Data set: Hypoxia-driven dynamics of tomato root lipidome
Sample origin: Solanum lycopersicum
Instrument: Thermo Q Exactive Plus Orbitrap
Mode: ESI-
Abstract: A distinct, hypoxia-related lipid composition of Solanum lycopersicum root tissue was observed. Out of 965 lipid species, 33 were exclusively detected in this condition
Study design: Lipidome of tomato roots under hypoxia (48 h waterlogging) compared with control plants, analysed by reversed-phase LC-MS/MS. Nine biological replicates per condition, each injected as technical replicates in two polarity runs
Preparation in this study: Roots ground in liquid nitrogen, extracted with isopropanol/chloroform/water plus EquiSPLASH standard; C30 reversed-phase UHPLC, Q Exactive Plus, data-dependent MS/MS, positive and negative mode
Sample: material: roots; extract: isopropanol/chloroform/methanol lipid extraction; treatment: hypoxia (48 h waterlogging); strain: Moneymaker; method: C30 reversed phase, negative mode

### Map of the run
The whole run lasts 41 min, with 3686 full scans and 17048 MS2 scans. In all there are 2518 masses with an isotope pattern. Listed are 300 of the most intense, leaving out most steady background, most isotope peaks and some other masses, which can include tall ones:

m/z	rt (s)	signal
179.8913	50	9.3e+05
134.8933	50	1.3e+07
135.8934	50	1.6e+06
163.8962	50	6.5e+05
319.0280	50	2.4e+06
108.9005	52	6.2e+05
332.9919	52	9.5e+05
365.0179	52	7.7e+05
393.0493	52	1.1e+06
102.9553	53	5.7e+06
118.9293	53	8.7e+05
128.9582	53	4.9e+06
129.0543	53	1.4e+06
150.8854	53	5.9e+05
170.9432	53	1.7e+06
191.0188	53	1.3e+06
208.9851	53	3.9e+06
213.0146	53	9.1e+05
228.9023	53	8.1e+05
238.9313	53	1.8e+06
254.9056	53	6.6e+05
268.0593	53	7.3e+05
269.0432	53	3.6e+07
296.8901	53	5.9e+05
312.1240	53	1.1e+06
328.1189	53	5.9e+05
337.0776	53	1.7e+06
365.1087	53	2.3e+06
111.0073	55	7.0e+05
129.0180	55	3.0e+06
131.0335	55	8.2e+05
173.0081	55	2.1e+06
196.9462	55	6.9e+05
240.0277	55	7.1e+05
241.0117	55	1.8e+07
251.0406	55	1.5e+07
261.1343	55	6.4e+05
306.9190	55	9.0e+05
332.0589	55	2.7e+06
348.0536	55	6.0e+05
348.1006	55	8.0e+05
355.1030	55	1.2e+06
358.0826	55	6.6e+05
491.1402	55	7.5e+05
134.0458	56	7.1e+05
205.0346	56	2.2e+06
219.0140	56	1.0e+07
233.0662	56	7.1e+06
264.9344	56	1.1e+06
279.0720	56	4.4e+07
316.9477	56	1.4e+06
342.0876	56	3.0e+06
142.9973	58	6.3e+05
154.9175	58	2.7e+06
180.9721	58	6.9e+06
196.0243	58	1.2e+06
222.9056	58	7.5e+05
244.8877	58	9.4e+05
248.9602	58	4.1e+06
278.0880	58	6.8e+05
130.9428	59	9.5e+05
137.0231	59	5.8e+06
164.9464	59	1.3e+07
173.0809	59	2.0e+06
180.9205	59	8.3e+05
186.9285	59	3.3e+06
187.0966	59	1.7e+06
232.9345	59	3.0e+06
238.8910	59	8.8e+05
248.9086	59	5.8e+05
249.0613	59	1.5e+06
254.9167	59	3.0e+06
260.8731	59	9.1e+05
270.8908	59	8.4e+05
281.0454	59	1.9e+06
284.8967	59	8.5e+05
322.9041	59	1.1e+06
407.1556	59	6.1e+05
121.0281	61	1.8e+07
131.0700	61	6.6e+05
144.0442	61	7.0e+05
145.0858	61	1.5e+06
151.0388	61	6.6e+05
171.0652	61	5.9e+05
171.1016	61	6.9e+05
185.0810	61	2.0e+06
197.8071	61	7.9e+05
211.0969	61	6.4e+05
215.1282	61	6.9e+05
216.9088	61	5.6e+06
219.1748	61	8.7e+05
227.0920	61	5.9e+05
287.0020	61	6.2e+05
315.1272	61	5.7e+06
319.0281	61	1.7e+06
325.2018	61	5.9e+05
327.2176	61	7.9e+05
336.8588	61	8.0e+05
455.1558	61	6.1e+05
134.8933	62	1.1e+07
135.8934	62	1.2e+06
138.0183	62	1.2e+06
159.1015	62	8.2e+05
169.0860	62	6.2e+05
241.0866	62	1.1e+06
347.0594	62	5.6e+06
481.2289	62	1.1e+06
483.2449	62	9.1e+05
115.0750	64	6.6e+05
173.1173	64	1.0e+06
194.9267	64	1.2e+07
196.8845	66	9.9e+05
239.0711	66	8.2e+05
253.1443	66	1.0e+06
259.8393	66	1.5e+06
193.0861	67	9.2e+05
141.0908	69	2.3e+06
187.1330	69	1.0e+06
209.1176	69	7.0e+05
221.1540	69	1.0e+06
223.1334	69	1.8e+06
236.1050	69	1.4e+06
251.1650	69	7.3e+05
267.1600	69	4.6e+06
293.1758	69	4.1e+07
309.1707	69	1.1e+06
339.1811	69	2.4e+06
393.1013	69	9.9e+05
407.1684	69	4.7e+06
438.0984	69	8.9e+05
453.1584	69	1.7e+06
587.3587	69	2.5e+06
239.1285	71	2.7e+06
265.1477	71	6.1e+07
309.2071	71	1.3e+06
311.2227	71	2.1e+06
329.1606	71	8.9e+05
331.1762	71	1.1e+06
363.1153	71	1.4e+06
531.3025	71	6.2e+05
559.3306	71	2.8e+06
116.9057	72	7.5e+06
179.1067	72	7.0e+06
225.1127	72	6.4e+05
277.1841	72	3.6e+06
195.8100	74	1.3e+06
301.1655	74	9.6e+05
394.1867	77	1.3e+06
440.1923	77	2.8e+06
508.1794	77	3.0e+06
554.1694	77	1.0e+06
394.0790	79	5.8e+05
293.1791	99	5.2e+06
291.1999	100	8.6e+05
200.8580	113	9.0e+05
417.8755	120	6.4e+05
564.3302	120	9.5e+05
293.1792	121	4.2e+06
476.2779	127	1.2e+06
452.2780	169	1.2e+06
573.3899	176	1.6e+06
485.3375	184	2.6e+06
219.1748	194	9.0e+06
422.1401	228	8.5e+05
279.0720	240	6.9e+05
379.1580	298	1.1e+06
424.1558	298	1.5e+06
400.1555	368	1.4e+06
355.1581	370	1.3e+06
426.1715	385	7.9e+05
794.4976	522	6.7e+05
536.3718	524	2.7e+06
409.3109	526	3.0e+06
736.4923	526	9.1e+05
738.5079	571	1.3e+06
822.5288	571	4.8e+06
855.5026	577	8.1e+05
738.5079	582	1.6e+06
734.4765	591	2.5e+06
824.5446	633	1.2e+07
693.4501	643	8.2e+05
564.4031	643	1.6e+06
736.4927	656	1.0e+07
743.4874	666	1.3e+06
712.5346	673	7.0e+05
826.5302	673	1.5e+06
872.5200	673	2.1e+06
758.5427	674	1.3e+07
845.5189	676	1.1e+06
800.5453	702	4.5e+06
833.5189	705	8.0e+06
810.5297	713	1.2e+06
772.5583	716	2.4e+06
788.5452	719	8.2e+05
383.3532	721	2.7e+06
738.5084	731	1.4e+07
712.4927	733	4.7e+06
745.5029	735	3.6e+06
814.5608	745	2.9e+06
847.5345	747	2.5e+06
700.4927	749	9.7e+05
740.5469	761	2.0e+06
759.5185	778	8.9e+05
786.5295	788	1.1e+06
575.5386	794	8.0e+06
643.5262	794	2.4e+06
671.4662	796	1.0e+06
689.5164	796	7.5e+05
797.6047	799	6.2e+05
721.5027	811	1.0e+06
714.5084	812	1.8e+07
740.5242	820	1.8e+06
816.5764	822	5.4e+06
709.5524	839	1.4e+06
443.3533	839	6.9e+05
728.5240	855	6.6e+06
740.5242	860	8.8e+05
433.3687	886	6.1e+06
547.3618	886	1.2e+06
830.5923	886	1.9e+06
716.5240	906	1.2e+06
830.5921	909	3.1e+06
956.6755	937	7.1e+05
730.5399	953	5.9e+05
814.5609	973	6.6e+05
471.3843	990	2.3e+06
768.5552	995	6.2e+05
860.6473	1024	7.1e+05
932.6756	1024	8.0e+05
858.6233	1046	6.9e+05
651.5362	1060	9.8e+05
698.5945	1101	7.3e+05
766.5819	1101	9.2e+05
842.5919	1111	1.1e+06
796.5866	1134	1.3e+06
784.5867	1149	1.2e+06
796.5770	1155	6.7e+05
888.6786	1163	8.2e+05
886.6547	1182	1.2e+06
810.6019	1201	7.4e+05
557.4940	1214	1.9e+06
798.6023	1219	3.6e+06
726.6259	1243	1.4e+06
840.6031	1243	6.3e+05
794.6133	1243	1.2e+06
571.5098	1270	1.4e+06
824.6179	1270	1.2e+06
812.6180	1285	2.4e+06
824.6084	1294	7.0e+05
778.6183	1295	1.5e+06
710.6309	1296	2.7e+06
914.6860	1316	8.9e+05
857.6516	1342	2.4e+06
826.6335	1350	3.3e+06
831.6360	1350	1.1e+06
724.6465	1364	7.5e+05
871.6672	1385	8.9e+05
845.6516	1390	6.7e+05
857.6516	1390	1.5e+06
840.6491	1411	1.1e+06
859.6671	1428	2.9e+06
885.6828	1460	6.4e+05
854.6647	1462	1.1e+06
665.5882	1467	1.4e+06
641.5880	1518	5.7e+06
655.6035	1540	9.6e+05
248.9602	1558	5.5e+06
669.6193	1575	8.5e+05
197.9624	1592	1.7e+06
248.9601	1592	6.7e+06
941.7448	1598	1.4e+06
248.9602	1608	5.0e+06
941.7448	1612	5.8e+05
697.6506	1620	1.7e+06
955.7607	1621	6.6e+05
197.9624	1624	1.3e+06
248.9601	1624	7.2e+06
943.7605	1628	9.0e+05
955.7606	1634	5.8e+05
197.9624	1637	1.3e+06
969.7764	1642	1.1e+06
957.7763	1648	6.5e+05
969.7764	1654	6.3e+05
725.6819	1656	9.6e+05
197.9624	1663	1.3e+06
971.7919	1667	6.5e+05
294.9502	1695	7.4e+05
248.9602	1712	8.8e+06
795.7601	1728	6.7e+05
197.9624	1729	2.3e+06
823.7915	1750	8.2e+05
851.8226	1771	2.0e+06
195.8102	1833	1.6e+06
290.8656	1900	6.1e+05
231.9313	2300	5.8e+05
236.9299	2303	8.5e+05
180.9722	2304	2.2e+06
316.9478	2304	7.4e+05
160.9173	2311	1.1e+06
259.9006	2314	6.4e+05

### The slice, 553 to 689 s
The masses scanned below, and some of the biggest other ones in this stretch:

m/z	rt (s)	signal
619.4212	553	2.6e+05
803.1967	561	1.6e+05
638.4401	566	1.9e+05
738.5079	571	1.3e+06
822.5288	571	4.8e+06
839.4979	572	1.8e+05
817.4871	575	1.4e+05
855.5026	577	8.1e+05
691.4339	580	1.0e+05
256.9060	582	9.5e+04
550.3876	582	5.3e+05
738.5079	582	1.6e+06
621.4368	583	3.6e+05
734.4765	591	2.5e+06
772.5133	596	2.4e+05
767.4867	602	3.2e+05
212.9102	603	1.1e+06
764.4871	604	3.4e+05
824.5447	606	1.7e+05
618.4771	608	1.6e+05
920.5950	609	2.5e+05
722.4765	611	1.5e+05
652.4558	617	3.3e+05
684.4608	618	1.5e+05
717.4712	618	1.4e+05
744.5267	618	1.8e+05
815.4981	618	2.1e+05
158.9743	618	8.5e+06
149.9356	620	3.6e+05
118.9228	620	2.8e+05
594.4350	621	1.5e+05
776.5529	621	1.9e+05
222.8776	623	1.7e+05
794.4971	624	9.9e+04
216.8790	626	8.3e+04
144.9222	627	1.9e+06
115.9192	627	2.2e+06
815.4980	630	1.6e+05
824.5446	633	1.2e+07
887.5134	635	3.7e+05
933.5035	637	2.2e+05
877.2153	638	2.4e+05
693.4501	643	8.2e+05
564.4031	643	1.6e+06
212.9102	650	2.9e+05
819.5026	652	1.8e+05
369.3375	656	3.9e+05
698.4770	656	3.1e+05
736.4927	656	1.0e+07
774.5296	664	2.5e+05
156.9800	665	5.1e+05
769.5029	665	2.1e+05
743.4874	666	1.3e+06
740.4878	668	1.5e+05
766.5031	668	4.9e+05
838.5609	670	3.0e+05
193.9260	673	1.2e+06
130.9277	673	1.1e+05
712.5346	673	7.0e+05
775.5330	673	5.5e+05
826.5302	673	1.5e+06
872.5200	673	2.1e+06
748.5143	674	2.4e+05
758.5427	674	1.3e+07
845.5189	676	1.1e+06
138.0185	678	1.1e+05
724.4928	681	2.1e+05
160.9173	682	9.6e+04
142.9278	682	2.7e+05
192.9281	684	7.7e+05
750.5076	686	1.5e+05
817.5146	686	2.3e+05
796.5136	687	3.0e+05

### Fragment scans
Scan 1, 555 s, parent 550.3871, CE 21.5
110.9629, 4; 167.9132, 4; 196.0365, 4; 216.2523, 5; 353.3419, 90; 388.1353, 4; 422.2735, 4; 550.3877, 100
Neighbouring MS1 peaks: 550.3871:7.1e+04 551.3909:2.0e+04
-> Fragments are those of a lysophosphatidylethanolamine. Mass fits LPE 23:0, C28H58NO7P, as [M-H]-.
Fragment ions: 550.3877 C28H57NO7P- precursor; 353.3419 C23H45O2- loss of C5H12NO5P

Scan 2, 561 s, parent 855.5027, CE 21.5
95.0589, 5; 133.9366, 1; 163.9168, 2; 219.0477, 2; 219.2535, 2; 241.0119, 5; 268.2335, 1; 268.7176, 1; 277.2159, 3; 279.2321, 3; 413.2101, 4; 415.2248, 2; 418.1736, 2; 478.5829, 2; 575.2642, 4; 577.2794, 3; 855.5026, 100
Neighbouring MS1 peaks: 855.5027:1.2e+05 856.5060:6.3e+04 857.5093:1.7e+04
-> The fragments point to phosphatidylinositol: PI 18:2_18:3, C45H77O13P, [M-H]-.
Fragment ions: 855.5026 C45H76O13P- precursor; 577.2794 C27H46O11P-; 418.1736 C33H22-•; 415.2248 C21H36O6P-; 413.2101 C21H34O6P-; 279.2321 C18H31O2-; 241.0119 C6H10O8P-

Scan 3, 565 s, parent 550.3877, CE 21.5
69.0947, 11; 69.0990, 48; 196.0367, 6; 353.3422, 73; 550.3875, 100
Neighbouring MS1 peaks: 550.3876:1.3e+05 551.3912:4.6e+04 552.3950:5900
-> LPE 23:0, C28H58NO7P, [M-H]-; lysophosphatidylethanolamine by its class-specific fragments.
Fragment ions: 550.3875 C28H57NO7P- precursor; 353.3422 C23H45O2- loss of C5H12NO5P

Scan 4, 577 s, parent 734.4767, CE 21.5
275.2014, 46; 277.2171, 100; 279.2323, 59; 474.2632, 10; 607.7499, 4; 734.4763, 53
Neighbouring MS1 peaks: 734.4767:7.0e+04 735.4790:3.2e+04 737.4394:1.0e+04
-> Likely formula C41H70NO8P ([M-H]-, ion C41H69NO8P-). Likely class: Glycerophospholipids.
Fragment ions: 734.4763 C41H69NO8P- precursor; 474.2632 C23H41NO7P-; 279.2323 C18H31O2-; 277.2171 C18H29O2-; 275.2014 C18H27O2-

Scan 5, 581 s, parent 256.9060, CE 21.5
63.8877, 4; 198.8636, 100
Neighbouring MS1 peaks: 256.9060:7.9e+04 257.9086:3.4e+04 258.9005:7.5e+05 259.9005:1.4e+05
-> Likely inorganic or metal-containing ion. A better scan would help confirm this.

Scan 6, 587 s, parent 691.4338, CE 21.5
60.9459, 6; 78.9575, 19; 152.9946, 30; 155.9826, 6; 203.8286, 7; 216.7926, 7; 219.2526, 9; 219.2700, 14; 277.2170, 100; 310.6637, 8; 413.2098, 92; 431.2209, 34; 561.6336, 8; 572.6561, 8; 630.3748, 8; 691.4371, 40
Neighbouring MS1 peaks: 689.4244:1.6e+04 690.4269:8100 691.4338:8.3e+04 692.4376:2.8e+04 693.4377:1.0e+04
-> Fragments are those of a phosphatidic acid. Mass fits PA 18:3_18:3, C39H65O8P, as [M-H]-.
Fragment ions: 691.4371 C39H64O8P- precursor; 431.2209 C21H36O7P-; 413.2098 C21H34O6P-; 277.2170 C18H29O2-

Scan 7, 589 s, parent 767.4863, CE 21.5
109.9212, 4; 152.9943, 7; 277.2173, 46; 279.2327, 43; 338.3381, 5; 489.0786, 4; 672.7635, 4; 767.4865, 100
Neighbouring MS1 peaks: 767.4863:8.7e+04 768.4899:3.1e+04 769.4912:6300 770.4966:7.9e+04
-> Level 3: PG 18:2_18:3 | C42H73O10P | [M-H]-. Double-bond positions are not determined.
Fragment ions: 767.4865 C42H72O10P- precursor; 279.2327 C18H31O2-; 277.2173 C18H29O2-

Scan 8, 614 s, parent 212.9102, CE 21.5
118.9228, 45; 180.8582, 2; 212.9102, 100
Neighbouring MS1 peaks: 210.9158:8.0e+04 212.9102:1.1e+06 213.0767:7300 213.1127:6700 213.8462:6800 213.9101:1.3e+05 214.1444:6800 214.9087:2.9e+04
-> Likely inorganic or metal-containing ion.

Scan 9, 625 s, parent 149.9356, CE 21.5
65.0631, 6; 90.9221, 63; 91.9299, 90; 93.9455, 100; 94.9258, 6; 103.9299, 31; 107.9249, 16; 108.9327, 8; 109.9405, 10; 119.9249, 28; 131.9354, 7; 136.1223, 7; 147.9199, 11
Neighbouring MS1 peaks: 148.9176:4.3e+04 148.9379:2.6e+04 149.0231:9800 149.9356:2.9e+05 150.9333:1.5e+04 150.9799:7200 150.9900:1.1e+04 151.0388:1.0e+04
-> Likely inorganic or metal-containing ion.

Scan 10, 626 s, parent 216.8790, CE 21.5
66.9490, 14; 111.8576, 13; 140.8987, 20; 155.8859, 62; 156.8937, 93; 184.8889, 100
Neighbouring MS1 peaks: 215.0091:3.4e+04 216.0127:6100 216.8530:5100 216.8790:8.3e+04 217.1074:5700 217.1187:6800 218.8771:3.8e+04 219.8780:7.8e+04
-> Likely inorganic or metal-containing ion.

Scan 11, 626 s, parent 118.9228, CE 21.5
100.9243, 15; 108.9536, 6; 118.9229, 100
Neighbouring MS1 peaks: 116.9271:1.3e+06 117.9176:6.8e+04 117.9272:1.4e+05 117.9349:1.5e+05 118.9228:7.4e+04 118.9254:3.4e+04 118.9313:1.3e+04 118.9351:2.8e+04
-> Likely inorganic or metal-containing ion. A better scan would help confirm this. The spectrum may be mixed.

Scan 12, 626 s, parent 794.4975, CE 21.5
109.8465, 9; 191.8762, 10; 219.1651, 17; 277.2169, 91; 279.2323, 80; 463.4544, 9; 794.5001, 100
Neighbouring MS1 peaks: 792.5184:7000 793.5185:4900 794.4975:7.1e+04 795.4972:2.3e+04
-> Tentatively the lipid PE 36:6 (C41H70NO8P, [M+CH3COO]-). Another ion of the same compound would help confirm this.
Fragment ions: 794.5001 C43H73NO10P- precursor; 279.2323 C18H31O2-; 277.2169 C18H29O2-

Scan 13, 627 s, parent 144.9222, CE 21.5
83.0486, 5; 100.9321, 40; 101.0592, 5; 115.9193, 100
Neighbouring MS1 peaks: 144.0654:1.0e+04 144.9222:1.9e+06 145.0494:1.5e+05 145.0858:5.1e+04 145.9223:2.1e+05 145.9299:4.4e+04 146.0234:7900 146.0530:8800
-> Likely inorganic or metal-containing ion.

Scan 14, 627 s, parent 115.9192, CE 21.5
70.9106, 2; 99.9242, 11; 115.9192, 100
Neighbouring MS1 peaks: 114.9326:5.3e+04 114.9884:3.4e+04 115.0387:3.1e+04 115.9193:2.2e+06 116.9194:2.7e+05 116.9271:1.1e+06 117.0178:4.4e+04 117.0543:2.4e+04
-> Likely inorganic or metal-containing ion. A better scan would help confirm this.

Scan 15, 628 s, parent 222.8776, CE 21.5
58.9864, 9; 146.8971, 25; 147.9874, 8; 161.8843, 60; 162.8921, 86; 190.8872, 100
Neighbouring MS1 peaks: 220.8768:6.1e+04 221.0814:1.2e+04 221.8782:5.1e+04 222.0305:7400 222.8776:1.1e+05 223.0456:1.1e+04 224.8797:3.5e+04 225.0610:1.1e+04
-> Likely inorganic or metal-containing ion.

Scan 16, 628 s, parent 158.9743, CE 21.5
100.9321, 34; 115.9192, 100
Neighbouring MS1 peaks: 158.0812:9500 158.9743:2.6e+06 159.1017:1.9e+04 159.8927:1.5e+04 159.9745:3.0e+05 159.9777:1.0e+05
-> Likely inorganic or metal-containing ion.

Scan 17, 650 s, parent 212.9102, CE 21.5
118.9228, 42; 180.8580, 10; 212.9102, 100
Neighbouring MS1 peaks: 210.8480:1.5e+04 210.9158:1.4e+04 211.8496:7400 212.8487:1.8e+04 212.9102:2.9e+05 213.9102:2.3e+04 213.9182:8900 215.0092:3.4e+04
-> Likely inorganic or metal-containing ion. A better scan would help confirm this.

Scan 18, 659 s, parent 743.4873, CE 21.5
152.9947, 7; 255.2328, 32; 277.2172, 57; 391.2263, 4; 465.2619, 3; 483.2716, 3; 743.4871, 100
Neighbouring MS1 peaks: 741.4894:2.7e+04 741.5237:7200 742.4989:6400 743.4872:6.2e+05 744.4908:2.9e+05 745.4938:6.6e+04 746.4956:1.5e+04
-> Likely formula C40H73O10P ([M-H]-, ion C40H72O10P-). Likely class: Glycerophospholipids.
Fragment ions: 743.4871 C40H72O10P- precursor; 483.2716 C22H44O9P-; 465.2619 C22H42O8P-; 391.2263 C19H36O6P-; 277.2172 C18H29O2-; 255.2328 C16H31O2-

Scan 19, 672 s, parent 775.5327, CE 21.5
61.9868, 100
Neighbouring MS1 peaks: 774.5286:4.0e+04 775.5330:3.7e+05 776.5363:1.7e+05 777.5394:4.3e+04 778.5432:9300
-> Ion formula probably C41H77NO10P-. The selected precursor is its M+1 isotope peak.

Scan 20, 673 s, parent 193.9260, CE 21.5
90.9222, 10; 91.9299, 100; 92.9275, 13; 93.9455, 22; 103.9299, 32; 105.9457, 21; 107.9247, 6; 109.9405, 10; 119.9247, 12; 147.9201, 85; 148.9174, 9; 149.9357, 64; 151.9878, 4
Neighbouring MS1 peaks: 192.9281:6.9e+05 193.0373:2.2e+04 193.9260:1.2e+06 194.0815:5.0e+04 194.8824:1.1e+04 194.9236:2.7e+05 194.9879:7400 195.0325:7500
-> Likely inorganic or metal-containing ion.

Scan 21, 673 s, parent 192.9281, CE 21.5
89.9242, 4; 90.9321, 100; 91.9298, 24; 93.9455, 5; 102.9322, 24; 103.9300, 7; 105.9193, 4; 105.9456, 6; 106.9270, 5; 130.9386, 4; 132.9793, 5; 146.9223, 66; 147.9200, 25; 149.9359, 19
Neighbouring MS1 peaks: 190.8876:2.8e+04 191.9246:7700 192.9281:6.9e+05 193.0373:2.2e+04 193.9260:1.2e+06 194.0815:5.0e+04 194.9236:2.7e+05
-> Likely inorganic or metal-containing ion.

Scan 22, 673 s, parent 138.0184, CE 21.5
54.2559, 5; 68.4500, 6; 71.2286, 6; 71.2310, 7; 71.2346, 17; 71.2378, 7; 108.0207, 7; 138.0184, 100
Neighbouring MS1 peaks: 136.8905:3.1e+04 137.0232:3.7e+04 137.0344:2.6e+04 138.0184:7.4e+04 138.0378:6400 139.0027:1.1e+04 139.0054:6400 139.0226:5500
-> Likely inorganic or metal-containing ion. A better scan would help confirm this.

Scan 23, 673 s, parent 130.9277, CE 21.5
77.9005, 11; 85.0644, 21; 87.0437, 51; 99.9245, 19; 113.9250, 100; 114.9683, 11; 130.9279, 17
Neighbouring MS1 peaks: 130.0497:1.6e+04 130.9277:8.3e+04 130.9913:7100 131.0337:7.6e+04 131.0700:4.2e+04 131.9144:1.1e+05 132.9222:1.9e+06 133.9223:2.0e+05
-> Likely inorganic or metal-containing ion. The spectrum may be mixed.

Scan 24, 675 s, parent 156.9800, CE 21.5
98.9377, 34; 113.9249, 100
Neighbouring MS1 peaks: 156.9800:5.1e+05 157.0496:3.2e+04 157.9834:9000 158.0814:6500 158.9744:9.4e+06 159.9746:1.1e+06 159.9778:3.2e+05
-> Likely inorganic or metal-containing ion.

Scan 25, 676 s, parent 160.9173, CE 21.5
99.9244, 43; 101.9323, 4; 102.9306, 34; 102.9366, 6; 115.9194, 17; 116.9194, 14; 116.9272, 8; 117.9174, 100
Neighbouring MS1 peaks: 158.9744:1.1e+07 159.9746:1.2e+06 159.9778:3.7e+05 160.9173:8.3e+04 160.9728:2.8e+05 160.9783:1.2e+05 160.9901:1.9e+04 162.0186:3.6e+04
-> Likely inorganic or metal-containing ion. The spectrum may be mixed.

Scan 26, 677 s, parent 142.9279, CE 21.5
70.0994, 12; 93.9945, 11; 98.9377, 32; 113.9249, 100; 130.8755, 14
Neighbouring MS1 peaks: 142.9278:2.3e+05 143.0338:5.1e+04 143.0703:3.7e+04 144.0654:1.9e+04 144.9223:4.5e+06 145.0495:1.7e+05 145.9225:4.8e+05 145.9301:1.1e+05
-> Likely inorganic or metal-containing ion. A better scan would help confirm this.

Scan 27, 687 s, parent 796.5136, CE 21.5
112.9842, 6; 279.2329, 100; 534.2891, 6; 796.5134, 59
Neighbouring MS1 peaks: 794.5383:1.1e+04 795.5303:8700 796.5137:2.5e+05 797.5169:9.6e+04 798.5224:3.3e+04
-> The ion is C43H75NO10P-. Likely class: Glycerophospholipids. Another ion of the same compound would help confirm this.
Fragment ions: 796.5134 C43H75NO10P- precursor; 279.2329 C18H31O2-

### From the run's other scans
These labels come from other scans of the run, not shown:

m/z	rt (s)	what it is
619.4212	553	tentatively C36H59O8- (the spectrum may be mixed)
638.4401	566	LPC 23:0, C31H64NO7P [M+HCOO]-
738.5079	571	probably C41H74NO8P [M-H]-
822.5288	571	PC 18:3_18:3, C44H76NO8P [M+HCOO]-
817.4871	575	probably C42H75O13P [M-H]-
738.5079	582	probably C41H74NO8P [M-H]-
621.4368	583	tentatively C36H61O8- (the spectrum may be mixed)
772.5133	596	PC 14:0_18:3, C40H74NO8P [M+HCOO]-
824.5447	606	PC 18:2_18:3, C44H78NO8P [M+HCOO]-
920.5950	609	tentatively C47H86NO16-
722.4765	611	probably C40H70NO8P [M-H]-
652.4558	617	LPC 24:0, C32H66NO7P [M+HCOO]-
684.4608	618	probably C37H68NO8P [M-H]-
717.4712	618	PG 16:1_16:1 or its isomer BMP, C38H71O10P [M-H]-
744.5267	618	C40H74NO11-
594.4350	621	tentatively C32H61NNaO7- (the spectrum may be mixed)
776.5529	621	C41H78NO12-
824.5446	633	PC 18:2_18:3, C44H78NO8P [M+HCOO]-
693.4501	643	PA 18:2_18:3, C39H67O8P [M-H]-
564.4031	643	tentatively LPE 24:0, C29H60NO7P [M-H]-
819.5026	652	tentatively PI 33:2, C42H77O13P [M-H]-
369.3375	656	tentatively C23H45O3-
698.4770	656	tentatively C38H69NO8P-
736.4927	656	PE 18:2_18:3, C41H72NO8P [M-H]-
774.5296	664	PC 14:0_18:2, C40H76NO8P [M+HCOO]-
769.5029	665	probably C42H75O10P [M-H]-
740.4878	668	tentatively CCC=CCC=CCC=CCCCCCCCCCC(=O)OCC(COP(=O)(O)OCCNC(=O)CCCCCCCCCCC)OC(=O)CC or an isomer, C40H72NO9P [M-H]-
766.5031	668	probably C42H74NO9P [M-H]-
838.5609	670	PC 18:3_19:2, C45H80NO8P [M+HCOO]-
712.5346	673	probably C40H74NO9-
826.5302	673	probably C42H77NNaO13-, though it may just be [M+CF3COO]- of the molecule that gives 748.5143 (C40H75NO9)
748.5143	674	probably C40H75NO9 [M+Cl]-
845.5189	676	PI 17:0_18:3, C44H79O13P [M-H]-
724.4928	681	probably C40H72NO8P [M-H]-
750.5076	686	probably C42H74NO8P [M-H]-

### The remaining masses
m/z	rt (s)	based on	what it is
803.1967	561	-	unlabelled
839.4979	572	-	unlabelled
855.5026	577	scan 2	PI 18:2_18:3, C45H77O13P [M-H]-
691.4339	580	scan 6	PA 18:3_18:3, C39H65O8P [M-H]-
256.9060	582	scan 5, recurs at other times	probably an inorganic or metal-containing ion (perhaps background, or a peak's tail)
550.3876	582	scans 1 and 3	LPE 23:0, C28H58NO7P [M-H]-
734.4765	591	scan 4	probably C41H70NO8P [M-H]-
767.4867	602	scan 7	PG 18:2_18:3 or its isomer BMP, C42H73O10P [M-H]-
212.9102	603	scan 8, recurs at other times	probably an inorganic or metal-containing ion (perhaps background, or a peak's tail)
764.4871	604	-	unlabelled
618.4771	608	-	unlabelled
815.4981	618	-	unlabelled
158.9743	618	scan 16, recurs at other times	probably an inorganic or metal-containing ion (perhaps background, or a peak's tail)
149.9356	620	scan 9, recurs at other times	probably an inorganic or metal-containing ion (perhaps background, or a peak's tail)
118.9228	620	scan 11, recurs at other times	probably an inorganic or metal-containing ion (perhaps background, or a peak's tail)
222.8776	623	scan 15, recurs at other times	probably an inorganic or metal-containing ion (perhaps background, or a peak's tail)
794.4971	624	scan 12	tentatively PE 36:6, C41H70NO8P [M+CH3COO]-
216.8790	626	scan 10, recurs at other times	probably an inorganic or metal-containing ion (perhaps background, or a peak's tail)
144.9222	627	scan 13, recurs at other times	probably an inorganic or metal-containing ion (perhaps background, or a peak's tail)
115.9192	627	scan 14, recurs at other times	probably an inorganic or metal-containing ion (perhaps background, or a peak's tail)
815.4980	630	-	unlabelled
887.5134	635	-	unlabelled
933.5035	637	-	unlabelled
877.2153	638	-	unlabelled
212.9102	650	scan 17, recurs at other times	probably an inorganic or metal-containing ion (perhaps background, or a peak's tail)
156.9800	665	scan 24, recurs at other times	probably an inorganic or metal-containing ion (perhaps background, or a peak's tail)
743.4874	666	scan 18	probably C40H73O10P [M-H]-
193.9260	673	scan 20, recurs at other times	probably an inorganic or metal-containing ion (perhaps background, or a peak's tail)
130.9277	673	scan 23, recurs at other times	probably an inorganic or metal-containing ion (perhaps background, or a peak's tail)
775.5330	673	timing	probably [M+NO3]- of the molecule that gives 748.5143 (C40H75NO9)
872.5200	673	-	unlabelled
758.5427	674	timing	probably [M+HCOO]- of the molecule that gives 748.5143 (C40H75NO9)
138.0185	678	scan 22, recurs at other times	probably an inorganic or metal-containing ion (perhaps background, or a peak's tail)
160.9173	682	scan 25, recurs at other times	probably an inorganic or metal-containing ion (perhaps background, or a peak's tail)
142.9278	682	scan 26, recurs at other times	probably an inorganic or metal-containing ion (perhaps background, or a peak's tail)
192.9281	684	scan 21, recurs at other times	probably an inorganic or metal-containing ion (perhaps background, or a peak's tail)
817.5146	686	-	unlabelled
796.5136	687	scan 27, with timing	probably [M+HCOO]- of the molecule that gives 750.5076 (C42H74NO8P)

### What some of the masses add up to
- At 674 s, 3 masses probably come from one molecule, C40H75NO9: 748.5143 [M+Cl]-, 758.5427 [M+HCOO]- and 775.5330 [M+NO3]-.
- At 686 s, 2 masses probably come from one molecule, C42H74NO8P: 750.5076 [M-H]- and 796.5136 [M+HCOO]-.